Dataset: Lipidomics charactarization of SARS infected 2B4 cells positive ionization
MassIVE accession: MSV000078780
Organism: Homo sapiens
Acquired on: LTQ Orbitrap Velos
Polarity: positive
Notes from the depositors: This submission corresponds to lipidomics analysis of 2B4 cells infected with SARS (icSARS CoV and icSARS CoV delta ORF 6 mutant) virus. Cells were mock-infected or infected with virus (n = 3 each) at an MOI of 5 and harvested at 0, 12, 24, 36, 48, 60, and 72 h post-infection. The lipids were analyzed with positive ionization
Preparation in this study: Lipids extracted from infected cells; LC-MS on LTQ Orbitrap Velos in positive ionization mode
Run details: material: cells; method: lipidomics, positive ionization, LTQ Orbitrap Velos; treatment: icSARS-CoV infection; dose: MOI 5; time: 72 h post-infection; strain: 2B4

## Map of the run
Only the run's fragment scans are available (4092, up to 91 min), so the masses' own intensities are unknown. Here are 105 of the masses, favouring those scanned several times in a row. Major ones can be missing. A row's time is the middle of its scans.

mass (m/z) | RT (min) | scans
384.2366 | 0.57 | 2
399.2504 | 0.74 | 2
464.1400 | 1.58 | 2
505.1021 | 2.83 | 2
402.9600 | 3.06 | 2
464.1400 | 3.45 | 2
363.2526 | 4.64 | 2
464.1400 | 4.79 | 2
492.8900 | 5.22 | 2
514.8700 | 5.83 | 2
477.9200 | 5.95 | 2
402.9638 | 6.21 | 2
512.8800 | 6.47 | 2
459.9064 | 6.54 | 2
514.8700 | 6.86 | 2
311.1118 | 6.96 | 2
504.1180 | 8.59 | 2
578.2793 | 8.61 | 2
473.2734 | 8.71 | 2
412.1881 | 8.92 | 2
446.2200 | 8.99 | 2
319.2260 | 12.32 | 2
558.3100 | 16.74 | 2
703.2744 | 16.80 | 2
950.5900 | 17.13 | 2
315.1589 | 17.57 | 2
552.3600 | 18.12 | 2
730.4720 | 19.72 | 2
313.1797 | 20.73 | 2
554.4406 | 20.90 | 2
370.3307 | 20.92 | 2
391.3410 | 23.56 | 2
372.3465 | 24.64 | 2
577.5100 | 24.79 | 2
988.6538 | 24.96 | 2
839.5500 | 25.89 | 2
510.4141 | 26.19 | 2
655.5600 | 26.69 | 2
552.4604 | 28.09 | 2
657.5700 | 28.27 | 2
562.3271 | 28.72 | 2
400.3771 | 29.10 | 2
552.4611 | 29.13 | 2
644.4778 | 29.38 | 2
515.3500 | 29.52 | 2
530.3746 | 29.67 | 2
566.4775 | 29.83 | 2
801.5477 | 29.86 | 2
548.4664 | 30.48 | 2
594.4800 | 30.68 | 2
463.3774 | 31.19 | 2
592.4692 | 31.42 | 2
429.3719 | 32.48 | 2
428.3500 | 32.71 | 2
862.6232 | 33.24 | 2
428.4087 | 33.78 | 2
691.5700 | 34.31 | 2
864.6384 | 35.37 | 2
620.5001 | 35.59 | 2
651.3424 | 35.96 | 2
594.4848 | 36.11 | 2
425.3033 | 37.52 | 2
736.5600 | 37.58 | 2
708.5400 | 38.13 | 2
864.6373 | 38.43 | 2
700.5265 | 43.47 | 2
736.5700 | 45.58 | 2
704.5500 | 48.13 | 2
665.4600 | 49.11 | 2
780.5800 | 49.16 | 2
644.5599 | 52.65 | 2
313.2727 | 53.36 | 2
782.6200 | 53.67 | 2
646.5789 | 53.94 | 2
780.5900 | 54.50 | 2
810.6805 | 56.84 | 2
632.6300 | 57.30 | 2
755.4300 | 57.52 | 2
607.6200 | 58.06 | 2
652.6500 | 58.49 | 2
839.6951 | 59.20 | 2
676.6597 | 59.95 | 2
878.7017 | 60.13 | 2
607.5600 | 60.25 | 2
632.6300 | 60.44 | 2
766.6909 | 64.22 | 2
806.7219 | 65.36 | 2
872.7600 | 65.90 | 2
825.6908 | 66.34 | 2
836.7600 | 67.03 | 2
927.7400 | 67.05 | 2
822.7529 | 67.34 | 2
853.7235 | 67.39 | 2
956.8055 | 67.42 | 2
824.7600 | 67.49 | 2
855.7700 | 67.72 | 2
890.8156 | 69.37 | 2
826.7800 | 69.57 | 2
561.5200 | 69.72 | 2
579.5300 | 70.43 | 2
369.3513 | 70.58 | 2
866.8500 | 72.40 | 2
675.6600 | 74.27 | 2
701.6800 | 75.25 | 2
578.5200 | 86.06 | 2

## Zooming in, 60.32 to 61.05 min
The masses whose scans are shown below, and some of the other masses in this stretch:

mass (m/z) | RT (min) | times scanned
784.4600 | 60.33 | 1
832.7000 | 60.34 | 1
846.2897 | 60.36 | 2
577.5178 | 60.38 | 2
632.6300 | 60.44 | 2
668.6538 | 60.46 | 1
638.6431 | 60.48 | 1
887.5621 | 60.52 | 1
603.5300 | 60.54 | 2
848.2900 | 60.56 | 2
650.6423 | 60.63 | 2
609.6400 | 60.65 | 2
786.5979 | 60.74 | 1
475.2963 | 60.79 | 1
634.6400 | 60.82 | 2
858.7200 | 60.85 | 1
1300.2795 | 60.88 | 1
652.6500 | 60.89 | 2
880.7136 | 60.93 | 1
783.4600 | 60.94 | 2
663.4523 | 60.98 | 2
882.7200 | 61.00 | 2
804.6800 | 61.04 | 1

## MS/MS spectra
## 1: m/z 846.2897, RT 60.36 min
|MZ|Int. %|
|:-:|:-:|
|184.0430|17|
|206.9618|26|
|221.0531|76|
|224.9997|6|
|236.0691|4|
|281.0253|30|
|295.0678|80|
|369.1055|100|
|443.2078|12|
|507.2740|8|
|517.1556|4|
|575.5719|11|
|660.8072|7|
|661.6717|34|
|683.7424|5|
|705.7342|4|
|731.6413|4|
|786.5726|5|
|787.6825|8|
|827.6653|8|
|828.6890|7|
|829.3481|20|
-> Reads as siloxane background ion. A better scan would help confirm this. Confidence 0.93.

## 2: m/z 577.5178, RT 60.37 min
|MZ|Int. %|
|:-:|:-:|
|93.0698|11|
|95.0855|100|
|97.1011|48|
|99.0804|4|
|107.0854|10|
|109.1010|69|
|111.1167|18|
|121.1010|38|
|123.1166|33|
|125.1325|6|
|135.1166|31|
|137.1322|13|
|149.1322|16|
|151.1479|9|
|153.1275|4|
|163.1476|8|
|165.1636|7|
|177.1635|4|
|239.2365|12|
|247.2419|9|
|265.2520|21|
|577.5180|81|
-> The ion is C37H69O4+. Confidence 1.00.
Annotated peaks:
  93.0698: C7H9+
  95.0855: C7H11+
  97.1011: C7H13+
  99.0804: C6H11O+
  107.0854: C8H11+
  109.1010: C8H13+
  111.1167: C8H15+
  121.1010: C9H13+
  123.1166: C9H15+
  125.1325: C9H17+
  135.1166: C10H15+
  137.1322: C10H17+
  149.1322: C11H17+
  151.1479: C11H19+
  163.1476: C12H19+
  165.1636: C12H21+
  239.2365: C16H31O+
  247.2419: C18H31+
  265.2520: C18H33O+
  577.5180: precursor

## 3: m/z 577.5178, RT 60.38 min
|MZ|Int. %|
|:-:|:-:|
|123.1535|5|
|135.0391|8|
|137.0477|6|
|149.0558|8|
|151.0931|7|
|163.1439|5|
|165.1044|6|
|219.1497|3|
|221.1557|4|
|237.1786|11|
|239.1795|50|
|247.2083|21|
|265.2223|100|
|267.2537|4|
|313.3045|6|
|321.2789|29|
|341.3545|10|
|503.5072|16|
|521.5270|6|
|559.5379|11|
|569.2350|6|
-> Ion formula probably C37H69O4+.

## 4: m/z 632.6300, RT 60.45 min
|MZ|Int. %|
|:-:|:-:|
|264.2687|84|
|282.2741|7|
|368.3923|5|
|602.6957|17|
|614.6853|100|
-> [M+H-H2O]+ of Cer 18:1;O2/24:0, C42H83NO3 (rule-based lipid annotation). Double-bond positions are not determined.
Annotated peaks:
  264.2687: C18H34N+

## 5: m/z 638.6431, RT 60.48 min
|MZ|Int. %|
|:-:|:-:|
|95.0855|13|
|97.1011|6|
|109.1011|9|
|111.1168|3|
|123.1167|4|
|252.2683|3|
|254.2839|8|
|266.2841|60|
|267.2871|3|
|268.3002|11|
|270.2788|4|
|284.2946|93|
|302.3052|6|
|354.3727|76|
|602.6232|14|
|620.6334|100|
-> Likely the lipid Cer 41:0;O2 (C41H83NO3, [M+H]+). Confidence 0.81.
Annotated peaks:
  95.0855: C7H11+
  97.1011: C7H13+
  109.1011: C8H13+
  254.2839: C17H36N+
  266.2841: C18H36N+
  268.3002: C18H38N+
  270.2788: C17H36NO+
  284.2946: C18H38NO+
  302.3052: C18H40NO2+
  354.3727: C23H48NO+
  602.6232: C41H80NO+ loss of 2 H2O
  620.6334: C41H82NO2+ loss of H2O

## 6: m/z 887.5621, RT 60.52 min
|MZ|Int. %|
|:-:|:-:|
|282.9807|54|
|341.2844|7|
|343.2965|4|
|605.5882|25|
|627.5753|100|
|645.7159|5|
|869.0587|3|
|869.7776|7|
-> Ion formula probably C47H84O13P+. A better scan would help confirm this.

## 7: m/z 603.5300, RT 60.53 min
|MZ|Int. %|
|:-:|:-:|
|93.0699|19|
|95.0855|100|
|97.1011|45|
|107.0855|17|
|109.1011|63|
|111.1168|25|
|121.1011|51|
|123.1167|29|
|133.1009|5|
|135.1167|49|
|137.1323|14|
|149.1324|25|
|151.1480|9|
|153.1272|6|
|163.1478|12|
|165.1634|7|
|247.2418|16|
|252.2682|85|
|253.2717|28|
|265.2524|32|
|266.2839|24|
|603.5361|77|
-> C39H71O4+; most likely C39H72O5 as [M+H-H2O]+. No structure assigned. Confidence 0.87. Likely class: Glycerolipids.
Annotated peaks:
  93.0699: C7H9+
  95.0855: C7H11+
  97.1011: C7H13+
  107.0855: C8H11+
  109.1011: C8H13+
  111.1168: C8H15+
  121.1011: C9H13+
  123.1167: C9H15+
  133.1009: C10H13+
  135.1167: C10H15+
  137.1323: C10H17+
  149.1324: C11H17+
  151.1480: C11H19+
  153.1272: C10H17O+
  163.1478: C12H19+
  165.1634: C12H21+
  247.2418: C18H31+
  265.2524: C18H33O+
  603.5361: precursor

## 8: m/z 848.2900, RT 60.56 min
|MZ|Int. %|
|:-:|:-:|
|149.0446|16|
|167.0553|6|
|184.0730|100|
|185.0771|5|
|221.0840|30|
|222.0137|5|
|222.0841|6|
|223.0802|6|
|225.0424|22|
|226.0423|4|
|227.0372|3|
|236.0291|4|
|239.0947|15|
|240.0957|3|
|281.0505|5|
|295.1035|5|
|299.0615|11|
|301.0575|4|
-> Reads as siloxane background ion. Confidence 0.95.

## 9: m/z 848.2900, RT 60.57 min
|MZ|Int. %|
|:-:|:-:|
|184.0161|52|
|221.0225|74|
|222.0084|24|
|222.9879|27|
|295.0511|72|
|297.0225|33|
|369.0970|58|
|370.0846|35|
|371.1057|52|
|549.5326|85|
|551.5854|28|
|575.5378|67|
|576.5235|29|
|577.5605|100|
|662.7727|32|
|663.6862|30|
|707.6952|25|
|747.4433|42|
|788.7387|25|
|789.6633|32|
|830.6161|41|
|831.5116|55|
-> Reads as siloxane background ion. A better scan would help confirm this. Confidence 0.93.

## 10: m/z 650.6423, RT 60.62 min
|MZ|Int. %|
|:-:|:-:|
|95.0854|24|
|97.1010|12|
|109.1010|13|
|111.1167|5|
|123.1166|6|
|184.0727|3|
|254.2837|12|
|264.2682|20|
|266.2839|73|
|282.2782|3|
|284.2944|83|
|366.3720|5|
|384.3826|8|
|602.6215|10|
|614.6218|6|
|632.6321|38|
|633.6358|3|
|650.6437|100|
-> The ion is C42H84NO3+. Confidence 1.00. Likely class: Sphingolipids.
Annotated peaks:
  95.0854: C7H11+
  97.1010: C7H13+
  109.1010: C8H13+
  111.1167: C8H15+
  123.1166: C9H15+
  254.2837: C17H36N+
  264.2682: C18H34N+
  266.2839: C18H36N+
  284.2944: C18H38NO+
  366.3720: C24H48NO+
  384.3826: C24H50NO2+
  602.6215: C41H80NO+ loss of CH4O2
  614.6218: C42H80NO+ loss of 2 H2O
  632.6321: C42H82NO2+ loss of H2O
  650.6437: precursor

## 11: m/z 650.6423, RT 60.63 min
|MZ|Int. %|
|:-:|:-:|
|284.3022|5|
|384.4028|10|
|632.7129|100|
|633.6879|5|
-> The ion is C42H84NO3+. A better scan would help confirm this. Some main peaks are unassigned, so the spectrum may be mixed.

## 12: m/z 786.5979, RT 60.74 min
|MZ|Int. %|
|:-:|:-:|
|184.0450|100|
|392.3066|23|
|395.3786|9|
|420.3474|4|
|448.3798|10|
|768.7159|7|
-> Ion formula probably C44H85NO8P+. A better scan would help confirm this.

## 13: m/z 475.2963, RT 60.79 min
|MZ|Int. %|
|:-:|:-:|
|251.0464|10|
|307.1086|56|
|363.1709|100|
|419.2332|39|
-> C28H44O4P+; most likely C28H43O4P as [M+H]+. No structure assigned. Confidence 0.99. Likely class: Organic phosphoric acids and derivatives.
Annotated peaks:
  251.0464: C12H12O4P+
  307.1086: C16H20O4P+
  363.1709: C20H28O4P+
  419.2332: C24H36O4P+ loss of C4H8
Candidates for C28H43O4P [M+H]+, with the chance of each:
  bis(2,4-ditert-butylphenyl) hydrogen phosphate, CC(C)(C)c1ccc(OP(=O)(O)Oc2ccc(C(C)(C)C)cc2C(C)(C)C)c(C(C)(C)C)c1, p=0.36
  none of these, p=0.64

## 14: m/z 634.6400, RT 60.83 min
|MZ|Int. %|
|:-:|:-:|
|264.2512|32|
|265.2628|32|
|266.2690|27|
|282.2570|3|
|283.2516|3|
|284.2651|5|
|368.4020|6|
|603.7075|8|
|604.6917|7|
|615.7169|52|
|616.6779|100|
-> Reads as inorganic or metal-containing ion. A better scan would help confirm this. Confidence 0.78.

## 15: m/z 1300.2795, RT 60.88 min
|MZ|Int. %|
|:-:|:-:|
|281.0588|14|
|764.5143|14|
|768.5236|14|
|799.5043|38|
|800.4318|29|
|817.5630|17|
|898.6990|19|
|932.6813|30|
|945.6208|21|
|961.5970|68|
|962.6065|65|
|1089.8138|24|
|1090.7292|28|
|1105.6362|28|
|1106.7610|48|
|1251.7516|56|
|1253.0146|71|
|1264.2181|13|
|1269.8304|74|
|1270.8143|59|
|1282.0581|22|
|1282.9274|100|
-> Ion formula probably C84H167N2O6+. Another ion of the same compound would help confirm this. Some main peaks are unassigned, so the spectrum may be mixed.

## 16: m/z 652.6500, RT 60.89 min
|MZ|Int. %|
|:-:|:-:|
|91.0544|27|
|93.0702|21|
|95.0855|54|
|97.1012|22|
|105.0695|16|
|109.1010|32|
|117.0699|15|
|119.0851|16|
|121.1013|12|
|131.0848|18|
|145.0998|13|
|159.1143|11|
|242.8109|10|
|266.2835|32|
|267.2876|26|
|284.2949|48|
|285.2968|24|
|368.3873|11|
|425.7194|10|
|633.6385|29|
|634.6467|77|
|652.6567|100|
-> Fragments with one fitting formula: 131.0848 C10H11+, 121.1013 C9H13+, 119.0851 C9H11+, 117.0699 C9H9+, 109.1010 C8H13+, 105.0695 C8H9+, 97.1012 C7H13+, 95.0855 C7H11+, 93.0702 C7H9+, 91.0544 C7H7+. Formula: undetermined. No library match.

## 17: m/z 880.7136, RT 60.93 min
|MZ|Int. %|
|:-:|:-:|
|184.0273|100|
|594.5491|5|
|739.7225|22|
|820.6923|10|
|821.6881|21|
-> Likely the lipid PC O-44:4 (C52H98NO7P, [M+H]+). A better scan would help confirm this. Confidence 0.80.
Annotated peaks:
  184.0273: C8H9O3P+•
  820.6923: C50H95NO5P+ loss of C2H4O2

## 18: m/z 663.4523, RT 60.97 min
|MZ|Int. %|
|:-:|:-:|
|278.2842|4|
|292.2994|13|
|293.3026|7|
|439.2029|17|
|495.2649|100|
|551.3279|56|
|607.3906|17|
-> C42H63O4P, seen as [M+H]+. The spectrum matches Tris(2,4-di-tert-butylphenyl)phosphate, CC(C)(C)c1ccc(OP(=O)(Oc2ccc(C(C)(C)C)cc2C(C)(C)C)Oc2ccc(C(C)(C)C)cc2C(C)(C)C)c(C(C)(C)C)c1 (MSI level 2).
Annotated peaks:
  439.2029: C26H32O4P+
  495.2649: C30H40O4P+
  551.3279: C34H48O4P+
  607.3906: C38H56O4P+ loss of C4H8

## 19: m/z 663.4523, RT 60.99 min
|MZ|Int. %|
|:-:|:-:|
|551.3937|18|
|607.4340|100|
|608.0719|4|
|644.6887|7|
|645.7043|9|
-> The ion is C42H64O4P+. A better scan would help confirm this. Some main peaks are unassigned, so the spectrum may be mixed.

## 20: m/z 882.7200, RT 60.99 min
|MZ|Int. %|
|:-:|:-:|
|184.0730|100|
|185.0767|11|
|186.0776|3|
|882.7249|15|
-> Likely the lipid PC O-44:4 (C52H98NO7P, [M+H]+). What was isolated is the M+2 isotope of that ion. Confidence 0.77.

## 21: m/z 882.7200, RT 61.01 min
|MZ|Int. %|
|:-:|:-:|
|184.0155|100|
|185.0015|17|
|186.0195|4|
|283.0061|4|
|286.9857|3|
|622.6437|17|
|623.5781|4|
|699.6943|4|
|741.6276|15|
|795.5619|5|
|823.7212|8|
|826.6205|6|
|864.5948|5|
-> Likely the lipid PC O-44:4 (C52H98NO7P, [M+H]+). What was isolated is the M+2 isotope of that ion. Confidence 0.78.

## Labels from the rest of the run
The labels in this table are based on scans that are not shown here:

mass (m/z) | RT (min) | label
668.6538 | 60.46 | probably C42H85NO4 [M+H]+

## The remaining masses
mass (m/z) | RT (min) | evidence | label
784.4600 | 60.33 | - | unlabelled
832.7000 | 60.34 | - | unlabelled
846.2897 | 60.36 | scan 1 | probably a siloxane background ion
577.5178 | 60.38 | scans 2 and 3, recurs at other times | C37H69O4+ (perhaps background, or a peak's tail)
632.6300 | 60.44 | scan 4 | Cer 18:1;O2/24:0, C42H83NO3 [M+H-H2O]+
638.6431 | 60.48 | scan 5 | likely Cer 41:0;O2, C41H83NO3 [M+H]+
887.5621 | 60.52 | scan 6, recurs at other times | tentatively C47H84O13P+ (perhaps background, or a peak's tail)
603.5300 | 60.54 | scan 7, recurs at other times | probably C39H72O5 [M+H-H2O]+ (perhaps background, or a peak's tail)
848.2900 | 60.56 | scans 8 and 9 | probably a siloxane background ion
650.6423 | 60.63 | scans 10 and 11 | C42H84NO3+
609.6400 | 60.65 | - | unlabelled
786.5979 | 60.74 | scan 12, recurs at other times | tentatively C44H85NO8P+ (perhaps background, or a peak's tail)
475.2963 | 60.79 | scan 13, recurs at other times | probably C28H43O4P [M+H]+ (perhaps background, or a peak's tail)
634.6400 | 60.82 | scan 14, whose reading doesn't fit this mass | unlabelled
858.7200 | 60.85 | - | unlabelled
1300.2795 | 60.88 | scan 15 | tentatively C84H167N2O6+ (the spectrum may be mixed)
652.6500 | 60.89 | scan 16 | unlabelled
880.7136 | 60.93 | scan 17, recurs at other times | likely PC O-44:4, C52H98NO7P [M+H]+ (perhaps background, or a peak's tail)
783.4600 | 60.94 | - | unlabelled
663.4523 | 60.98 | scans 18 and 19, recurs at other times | putatively Tris(2,4-di-tert-butylphenyl)phosphate, C42H63O4P [M+H]+, usually a lab contaminant (perhaps background, or a peak's tail)
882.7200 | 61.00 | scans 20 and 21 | perhaps an isotope peak of C52H99NO7P+
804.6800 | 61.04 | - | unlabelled